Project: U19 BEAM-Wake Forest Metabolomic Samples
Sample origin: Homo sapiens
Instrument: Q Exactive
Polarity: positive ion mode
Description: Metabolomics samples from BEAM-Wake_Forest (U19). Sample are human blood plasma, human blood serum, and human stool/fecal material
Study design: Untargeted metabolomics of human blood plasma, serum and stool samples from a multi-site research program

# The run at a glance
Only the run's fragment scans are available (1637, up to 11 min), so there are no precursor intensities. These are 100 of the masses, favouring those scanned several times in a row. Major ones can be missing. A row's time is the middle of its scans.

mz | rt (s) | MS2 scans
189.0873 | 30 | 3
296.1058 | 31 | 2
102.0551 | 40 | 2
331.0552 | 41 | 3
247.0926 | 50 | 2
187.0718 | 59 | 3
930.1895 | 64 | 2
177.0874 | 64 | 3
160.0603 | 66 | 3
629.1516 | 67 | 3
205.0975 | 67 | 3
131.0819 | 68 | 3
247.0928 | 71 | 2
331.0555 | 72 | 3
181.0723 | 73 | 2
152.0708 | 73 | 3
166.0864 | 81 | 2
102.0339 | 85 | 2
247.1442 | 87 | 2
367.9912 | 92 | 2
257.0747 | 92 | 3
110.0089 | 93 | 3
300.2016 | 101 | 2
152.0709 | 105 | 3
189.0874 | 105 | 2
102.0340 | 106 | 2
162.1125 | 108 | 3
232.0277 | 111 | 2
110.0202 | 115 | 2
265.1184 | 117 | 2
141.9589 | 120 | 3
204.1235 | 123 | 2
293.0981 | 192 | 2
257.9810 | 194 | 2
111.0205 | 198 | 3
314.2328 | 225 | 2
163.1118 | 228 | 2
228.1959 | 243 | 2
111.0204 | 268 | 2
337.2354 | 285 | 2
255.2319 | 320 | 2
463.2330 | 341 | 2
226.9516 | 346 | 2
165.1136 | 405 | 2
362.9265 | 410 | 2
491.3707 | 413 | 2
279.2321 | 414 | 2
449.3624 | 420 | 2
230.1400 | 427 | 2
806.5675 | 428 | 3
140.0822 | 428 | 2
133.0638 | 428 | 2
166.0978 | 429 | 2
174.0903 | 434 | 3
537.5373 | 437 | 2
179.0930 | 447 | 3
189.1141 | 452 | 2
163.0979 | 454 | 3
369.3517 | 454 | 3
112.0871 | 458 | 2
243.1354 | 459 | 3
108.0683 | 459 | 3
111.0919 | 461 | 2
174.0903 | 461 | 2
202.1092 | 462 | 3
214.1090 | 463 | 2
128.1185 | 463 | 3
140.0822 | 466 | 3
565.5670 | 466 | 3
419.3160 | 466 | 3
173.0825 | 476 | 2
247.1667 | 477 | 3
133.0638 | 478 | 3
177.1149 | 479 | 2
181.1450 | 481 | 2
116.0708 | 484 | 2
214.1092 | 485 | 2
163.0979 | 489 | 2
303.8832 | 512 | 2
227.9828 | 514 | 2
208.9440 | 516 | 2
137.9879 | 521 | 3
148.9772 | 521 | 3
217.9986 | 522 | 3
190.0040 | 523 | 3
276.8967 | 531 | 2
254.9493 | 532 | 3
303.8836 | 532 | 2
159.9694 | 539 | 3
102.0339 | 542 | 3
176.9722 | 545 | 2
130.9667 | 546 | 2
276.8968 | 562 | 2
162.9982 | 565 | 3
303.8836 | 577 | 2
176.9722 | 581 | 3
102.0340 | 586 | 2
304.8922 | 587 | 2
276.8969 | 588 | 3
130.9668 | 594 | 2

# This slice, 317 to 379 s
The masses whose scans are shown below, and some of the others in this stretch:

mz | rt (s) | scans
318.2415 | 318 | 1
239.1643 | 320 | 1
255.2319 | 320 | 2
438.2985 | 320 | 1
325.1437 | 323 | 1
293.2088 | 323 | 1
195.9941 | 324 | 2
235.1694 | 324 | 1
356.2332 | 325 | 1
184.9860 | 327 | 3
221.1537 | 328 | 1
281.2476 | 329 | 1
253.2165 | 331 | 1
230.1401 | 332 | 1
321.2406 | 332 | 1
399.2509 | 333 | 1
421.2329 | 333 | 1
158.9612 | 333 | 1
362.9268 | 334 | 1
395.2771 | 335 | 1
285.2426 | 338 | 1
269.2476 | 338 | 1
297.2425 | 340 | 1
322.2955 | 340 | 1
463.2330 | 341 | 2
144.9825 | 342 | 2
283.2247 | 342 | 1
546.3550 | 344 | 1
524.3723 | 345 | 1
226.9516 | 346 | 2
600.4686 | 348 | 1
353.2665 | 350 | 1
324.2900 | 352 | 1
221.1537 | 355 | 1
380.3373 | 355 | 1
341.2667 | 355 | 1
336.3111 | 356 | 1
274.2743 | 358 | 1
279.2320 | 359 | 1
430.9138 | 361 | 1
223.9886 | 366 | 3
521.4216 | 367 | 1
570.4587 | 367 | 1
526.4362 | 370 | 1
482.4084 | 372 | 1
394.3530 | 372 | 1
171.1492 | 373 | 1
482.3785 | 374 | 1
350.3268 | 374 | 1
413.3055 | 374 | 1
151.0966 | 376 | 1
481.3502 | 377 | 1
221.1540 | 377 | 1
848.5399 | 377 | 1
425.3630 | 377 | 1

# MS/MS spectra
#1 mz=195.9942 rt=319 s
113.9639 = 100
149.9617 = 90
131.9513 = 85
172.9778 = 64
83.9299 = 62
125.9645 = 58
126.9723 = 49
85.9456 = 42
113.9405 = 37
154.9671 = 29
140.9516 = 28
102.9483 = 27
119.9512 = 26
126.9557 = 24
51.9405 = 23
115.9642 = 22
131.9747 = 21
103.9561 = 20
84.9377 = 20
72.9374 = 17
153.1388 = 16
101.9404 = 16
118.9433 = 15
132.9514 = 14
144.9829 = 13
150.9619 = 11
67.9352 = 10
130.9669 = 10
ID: Likely inorganic or metal-containing ion. (p = 0.80)

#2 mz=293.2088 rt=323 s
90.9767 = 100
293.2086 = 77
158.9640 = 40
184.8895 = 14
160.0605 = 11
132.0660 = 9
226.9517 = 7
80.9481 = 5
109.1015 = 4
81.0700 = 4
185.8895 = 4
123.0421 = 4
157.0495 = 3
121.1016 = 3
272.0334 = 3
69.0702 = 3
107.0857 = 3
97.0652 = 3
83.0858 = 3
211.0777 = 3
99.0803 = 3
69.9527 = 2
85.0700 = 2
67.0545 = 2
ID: Ion formula C16H30NaO3+; adduct and structure open. This ion alone may not settle the call. Much of the strong signal is not assigned to this ion.

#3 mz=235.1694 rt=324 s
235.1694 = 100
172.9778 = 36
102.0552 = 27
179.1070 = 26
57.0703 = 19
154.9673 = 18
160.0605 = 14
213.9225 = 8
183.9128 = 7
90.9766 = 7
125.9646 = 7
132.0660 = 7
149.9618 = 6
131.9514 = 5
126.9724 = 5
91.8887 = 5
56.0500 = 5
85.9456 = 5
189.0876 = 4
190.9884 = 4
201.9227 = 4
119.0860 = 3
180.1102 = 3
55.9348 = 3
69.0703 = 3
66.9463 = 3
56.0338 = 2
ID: Ion formula C15H23O2+; adduct and structure open. This scan alone may not settle the call.

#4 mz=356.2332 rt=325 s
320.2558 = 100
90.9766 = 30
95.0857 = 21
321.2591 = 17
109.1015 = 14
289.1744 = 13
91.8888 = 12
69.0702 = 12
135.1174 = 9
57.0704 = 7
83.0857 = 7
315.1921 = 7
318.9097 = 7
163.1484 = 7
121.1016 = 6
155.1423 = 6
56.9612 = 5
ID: Losses from the precursor: HCl to 320.2558. Fragments with one fitting formula: 163.1484 C12H19+, 135.1174 C10H15+, 121.1016 C9H13+, 109.1015 C8H13+, 95.0857 C7H11+, 83.0857 C6H11+, 69.0702 C5H9+.

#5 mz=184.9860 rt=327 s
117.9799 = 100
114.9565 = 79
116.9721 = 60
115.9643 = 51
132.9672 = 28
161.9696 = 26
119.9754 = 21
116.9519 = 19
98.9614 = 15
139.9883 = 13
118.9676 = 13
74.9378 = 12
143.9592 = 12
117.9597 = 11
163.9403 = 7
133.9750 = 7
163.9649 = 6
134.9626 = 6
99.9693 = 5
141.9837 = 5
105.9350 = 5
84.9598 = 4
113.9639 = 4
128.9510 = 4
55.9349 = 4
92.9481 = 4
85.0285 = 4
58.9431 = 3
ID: Likely inorganic or metal-containing ion. (p = 0.80)

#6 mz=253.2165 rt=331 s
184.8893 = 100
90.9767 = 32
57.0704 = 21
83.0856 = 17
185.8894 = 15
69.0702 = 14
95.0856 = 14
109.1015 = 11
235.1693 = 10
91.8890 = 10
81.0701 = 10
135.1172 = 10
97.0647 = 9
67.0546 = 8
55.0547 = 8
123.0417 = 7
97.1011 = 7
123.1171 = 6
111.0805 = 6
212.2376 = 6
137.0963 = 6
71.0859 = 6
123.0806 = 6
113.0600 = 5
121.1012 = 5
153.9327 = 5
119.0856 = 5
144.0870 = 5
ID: Ion formula C16H29O2+; adduct and structure open. This scan alone may not settle the call. Much of the strong signal is not assigned to this ion.

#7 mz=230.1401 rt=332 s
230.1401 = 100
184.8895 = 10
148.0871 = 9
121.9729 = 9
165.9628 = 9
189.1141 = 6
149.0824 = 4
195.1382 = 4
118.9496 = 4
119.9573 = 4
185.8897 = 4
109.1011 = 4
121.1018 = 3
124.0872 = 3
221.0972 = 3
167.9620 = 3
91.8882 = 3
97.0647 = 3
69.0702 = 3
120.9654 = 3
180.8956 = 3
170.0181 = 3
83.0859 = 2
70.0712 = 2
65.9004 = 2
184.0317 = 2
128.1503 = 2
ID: Ion formula probably C12H16N5+. This scan alone may not settle the call.

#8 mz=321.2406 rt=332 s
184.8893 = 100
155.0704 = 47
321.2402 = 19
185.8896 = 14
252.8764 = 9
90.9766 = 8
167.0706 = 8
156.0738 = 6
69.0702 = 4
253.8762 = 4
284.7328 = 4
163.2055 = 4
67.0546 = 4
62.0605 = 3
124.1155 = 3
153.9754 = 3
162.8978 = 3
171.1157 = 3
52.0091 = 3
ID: Ion formula C18H34NaO3+; adduct and structure open. This ion alone may not settle the call. Much of the strong signal is not assigned to this ion.

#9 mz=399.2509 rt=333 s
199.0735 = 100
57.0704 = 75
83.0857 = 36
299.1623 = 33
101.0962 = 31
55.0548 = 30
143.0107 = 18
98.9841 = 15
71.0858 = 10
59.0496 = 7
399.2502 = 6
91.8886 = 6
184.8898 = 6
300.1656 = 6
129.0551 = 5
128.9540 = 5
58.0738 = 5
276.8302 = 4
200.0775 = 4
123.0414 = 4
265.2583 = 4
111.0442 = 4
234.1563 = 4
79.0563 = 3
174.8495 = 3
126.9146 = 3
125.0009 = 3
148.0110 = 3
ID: [M+H]+ of C18H39O7P: Tri(butoxyethyl)phosphate, CCCCOCCOP(=O)(OCCOCCCC)OCCOCCCC. (p = 0.95).
Chance of each structure for C18H39O7P [M+H]+:
  Tri(butoxyethyl)phosphate, CCCCOCCOP(=O)(OCCOCCCC)OCCOCCCC, p=0.95
  not listed, p=0.05
Fragment ions:
  m/z 55.0548 C4H7+
  m/z 57.0704 C4H9+ from *CCCC
  m/z 59.0496 C3H7O+
  m/z 71.0858 C5H11+
  m/z 83.0857 C6H11+
  m/z 98.9841 H4O4P+
  m/z 101.0962 C6H13O+ from *CCOCCCC
  m/z 129.0551 C6H9O3+
  m/z 143.0107 C2H8O5P+
  m/z 199.0735 C6H16O5P+
  m/z 299.1623 C12H28O6P+ from *OP(=O)(OCCOCCCC)OCCOCCCC
  m/z 399.2502 C18H40O7P+ (precursor)

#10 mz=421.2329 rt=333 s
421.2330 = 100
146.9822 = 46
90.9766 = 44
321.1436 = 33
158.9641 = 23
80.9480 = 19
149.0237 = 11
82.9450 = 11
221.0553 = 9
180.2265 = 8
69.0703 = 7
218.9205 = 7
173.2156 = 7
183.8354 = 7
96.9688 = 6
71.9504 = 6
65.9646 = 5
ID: Appears at about the same time as scan 9, and the two masses fit one molecule, C18H39O7P, as [M+H]+ there and [M+Na]+ here. [M+Na]+ of C18H39O7P, probably Tri(butoxyethyl)phosphate, CCCCOCCOP(=O)(OCCOCCCC)OCCOCCCC.

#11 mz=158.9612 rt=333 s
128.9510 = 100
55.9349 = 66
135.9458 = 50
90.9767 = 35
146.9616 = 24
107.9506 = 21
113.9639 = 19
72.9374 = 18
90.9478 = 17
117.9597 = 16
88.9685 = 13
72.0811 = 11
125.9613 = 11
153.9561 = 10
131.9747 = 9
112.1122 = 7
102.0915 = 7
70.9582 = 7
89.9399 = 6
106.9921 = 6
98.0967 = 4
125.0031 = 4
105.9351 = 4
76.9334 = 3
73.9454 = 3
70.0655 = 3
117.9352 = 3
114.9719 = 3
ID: Likely inorganic or metal-containing ion. (p = 0.80)

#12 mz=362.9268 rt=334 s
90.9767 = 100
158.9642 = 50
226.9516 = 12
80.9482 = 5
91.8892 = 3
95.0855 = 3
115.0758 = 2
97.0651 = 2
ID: Likely salt cluster ion. (p = 0.80)

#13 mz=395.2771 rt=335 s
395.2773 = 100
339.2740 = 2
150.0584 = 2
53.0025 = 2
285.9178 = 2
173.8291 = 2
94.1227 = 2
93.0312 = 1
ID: Ion formula C21H40NaO5+; adduct and structure open. This ion alone may not settle the call.

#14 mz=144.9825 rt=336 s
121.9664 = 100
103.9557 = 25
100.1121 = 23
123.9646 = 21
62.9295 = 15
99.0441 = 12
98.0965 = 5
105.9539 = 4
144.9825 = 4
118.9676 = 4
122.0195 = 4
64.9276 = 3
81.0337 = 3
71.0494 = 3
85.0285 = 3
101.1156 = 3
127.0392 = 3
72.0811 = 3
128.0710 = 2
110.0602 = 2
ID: Likely inorganic or metal-containing ion. This scan alone may not settle the call. (p = 0.78)

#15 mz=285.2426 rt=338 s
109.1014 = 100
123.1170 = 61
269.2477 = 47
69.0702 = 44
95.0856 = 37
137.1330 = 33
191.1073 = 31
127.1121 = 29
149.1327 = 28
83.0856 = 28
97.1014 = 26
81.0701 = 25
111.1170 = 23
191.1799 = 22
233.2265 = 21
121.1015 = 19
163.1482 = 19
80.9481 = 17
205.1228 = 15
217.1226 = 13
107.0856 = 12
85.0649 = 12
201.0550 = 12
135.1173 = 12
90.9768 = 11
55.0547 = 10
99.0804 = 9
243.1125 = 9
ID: Ion formula probably C17H33O3+. (p = 0.87).
Fragment ions:
  m/z 55.0547 C4H7+
  m/z 69.0702 C5H9+
  m/z 81.0701 C6H9+
  m/z 83.0856 C6H11+
  m/z 85.0649 C5H9O+
  m/z 95.0856 C7H11+ (loss of C10H22O3)
  m/z 97.1014 C7H13+ (loss of C10H20O3)
  m/z 99.0804 C6H11O+ (loss of C11H22O2)
  m/z 107.0856 C8H11+
  m/z 109.1014 C8H13+ (loss of C9H20O3)
  m/z 111.1170 C8H15+ (loss of C9H18O3)
  m/z 121.1015 C9H13+
  m/z 123.1170 C9H15+ (loss of C8H18O3)
  m/z 127.1121 C8H15O+ (loss of C9H18O2)
  m/z 135.1173 C10H15+
  m/z 137.1330 C10H17+ (loss of C7H16O3)
  m/z 149.1327 C11H17+
  m/z 191.1799 C14H23+

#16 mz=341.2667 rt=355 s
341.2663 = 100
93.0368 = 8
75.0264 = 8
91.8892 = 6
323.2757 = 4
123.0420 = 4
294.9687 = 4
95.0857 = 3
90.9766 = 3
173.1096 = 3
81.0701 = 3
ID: Ion formula C18H38NaO4+; adduct and structure open. This ion alone may not settle the call.

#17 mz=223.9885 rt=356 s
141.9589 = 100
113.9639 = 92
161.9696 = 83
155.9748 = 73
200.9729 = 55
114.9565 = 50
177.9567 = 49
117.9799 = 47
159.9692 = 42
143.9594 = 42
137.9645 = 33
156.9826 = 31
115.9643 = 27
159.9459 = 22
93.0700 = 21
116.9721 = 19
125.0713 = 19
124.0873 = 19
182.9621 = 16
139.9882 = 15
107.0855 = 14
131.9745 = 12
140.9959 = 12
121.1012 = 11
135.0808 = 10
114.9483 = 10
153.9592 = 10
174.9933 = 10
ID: Likely inorganic or metal-containing ion. (p = 0.80)

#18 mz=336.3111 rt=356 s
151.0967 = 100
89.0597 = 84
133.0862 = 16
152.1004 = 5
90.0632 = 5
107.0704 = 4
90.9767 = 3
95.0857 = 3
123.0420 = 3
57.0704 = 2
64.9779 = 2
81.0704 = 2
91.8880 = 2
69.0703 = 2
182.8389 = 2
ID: Likely Triethylene Glycol Monododecyl Ether, CCCCCCCCCCCCOCCOCCOCCO or a close isomer (C18H38O4, [M+NH4]+). (p = 0.77).
Fragment ions:
  m/z 151.0967 C6H15O4+ (loss of C12H27N)

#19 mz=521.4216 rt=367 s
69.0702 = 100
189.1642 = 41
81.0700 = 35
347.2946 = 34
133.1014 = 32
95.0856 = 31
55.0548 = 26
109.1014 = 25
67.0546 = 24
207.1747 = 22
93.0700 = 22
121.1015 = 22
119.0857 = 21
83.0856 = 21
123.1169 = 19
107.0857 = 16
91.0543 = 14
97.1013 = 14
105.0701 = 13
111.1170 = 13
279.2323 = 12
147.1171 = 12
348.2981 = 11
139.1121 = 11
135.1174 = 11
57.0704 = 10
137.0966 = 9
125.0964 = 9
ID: Ion C32H57O5+, likely [M+H]+ of C32H56O5; structure open. (p = 0.70).
Fragment ions:
  m/z 55.0548 C4H7+
  m/z 57.0704 C4H9+
  m/z 67.0546 C5H7+
  m/z 69.0702 C5H9+
  m/z 81.0700 C6H9+
  m/z 83.0856 C6H11+
  m/z 91.0543 C7H7+
  m/z 93.0700 C7H9+
  m/z 95.0856 C7H11+
  m/z 97.1013 C7H13+
  m/z 105.0701 C8H9+
  m/z 107.0857 C8H11+
  m/z 109.1014 C8H13+
  m/z 111.1170 C8H15+
  m/z 119.0857 C9H11+
  m/z 121.1015 C9H13+
  m/z 123.1169 C9H15+
  m/z 125.0964 C8H13O+
  m/z 133.1014 C10H13+
  m/z 135.1174 C10H15+
  m/z 137.0966 C9H13O+
  m/z 139.1121 C9H15O+
  m/z 147.1171 C11H15+
  m/z 189.1642 C14H21+
  m/z 207.1747 C14H23O+
  m/z 279.2323 C18H31O2+
  m/z 347.2946 C23H39O2+ (loss of C9H18O3)

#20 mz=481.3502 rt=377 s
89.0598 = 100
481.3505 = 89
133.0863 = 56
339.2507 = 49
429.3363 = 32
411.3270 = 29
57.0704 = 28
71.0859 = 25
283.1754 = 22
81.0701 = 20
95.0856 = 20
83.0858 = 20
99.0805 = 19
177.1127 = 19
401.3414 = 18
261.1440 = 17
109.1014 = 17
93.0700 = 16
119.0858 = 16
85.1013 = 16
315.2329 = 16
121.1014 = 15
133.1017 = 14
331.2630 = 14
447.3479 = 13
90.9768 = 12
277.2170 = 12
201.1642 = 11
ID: Fragments with one fitting formula: 133.1017 C10H13+, 133.0863 C6H13O3+, 121.1014 C9H13+, 119.0858 C9H11+, 109.1014 C8H13+, 99.0805 C6H11O+, 95.0856 C7H11+, 93.0700 C7H9+, 89.0598 C4H9O2+, 85.1013 C6H13+, 83.0858 C6H11+, 81.0701 C6H9+, 71.0859 C5H11+, 57.0704 C4H9+.

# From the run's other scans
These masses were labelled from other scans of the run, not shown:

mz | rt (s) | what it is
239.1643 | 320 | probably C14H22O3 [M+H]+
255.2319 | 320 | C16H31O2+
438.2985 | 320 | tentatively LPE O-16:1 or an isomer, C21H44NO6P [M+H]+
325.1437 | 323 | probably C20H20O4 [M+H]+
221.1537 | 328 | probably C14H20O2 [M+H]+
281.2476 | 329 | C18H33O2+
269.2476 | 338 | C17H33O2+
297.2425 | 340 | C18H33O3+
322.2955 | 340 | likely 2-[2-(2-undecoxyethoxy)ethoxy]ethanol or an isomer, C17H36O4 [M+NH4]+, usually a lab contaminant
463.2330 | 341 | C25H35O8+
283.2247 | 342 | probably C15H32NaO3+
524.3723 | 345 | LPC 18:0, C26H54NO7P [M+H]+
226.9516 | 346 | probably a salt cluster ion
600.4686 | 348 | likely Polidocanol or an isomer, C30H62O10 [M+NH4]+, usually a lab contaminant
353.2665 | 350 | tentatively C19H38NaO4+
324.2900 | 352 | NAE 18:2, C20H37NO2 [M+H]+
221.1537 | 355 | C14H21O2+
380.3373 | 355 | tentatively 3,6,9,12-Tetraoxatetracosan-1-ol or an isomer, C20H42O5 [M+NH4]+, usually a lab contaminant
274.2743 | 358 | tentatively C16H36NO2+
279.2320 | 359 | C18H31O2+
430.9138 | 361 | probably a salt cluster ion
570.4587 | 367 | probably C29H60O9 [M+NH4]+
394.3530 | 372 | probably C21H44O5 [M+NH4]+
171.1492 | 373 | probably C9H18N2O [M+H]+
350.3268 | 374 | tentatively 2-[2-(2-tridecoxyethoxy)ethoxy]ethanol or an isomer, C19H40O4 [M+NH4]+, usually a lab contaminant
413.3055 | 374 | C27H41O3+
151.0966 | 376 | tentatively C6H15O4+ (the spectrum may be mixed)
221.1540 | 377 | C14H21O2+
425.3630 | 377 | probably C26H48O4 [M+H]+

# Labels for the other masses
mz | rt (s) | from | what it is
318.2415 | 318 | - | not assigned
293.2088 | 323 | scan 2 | probably C16H30NaO3+ (the spectrum may be mixed)
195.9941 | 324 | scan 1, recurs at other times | probably an inorganic or metal-containing ion (perhaps background, or a peak's tail)
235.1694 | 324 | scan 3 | probably C15H23O2+
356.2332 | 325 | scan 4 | not assigned
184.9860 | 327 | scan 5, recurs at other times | probably an inorganic or metal-containing ion (perhaps background, or a peak's tail)
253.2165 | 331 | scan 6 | probably C16H29O2+ (the spectrum may be mixed)
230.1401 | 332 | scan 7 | tentatively C12H16N5+
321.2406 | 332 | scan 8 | probably C18H34NaO3+ (the spectrum may be mixed)
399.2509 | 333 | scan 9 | Tri(butoxyethyl)phosphate, C18H39O7P [M+H]+, usually a lab contaminant
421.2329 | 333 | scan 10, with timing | probably [M+Na]+ of the molecule that gives 399.2509 (Tri(butoxyethyl)phosphate), usually a lab contaminant
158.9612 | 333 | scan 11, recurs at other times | probably an inorganic or metal-containing ion (perhaps background, or a peak's tail)
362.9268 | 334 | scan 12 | probably a salt cluster ion
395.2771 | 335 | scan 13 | probably C21H40NaO5+
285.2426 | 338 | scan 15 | tentatively C17H33O3+
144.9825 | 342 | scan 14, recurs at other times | probably an inorganic or metal-containing ion (perhaps background, or a peak's tail)
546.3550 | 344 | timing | probably [M+Na]+ of the molecule that gives 524.3723 (LPC 18:0)
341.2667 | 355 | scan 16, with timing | probably [M+Na]+ of the molecule that gives 336.3111 (likely Triethylene Glycol Monododecyl Ether or an isomer), usually a lab contaminant
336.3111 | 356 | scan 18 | likely Triethylene Glycol Monododecyl Ether or an isomer, C18H38O4 [M+NH4]+, usually a lab contaminant
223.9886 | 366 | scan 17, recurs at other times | probably an inorganic or metal-containing ion (perhaps background, or a peak's tail)
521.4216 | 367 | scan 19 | probably C32H56O5 [M+H]+
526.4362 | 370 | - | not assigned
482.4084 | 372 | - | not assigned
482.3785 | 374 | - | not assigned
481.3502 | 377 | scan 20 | not assigned
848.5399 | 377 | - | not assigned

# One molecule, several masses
- At 333 s, 2 masses probably come from one molecule, Tri(butoxyethyl)phosphate (C18H39O7P), usually a lab contaminant: 399.2509 [M+H]+ and 421.2329 [M+Na]+.
- At 345 s, 2 masses probably come from one molecule, LPC 18:0 (C26H54NO7P): 524.3723 [M+H]+ and 546.3550 [M+Na]+.
- At 356 s, 2 masses probably come from one molecule, likely Triethylene Glycol Monododecyl Ether or an isomer (C18H38O4), usually a lab contaminant: 336.3111 [M+NH4]+ and 341.2667 [M+Na]+.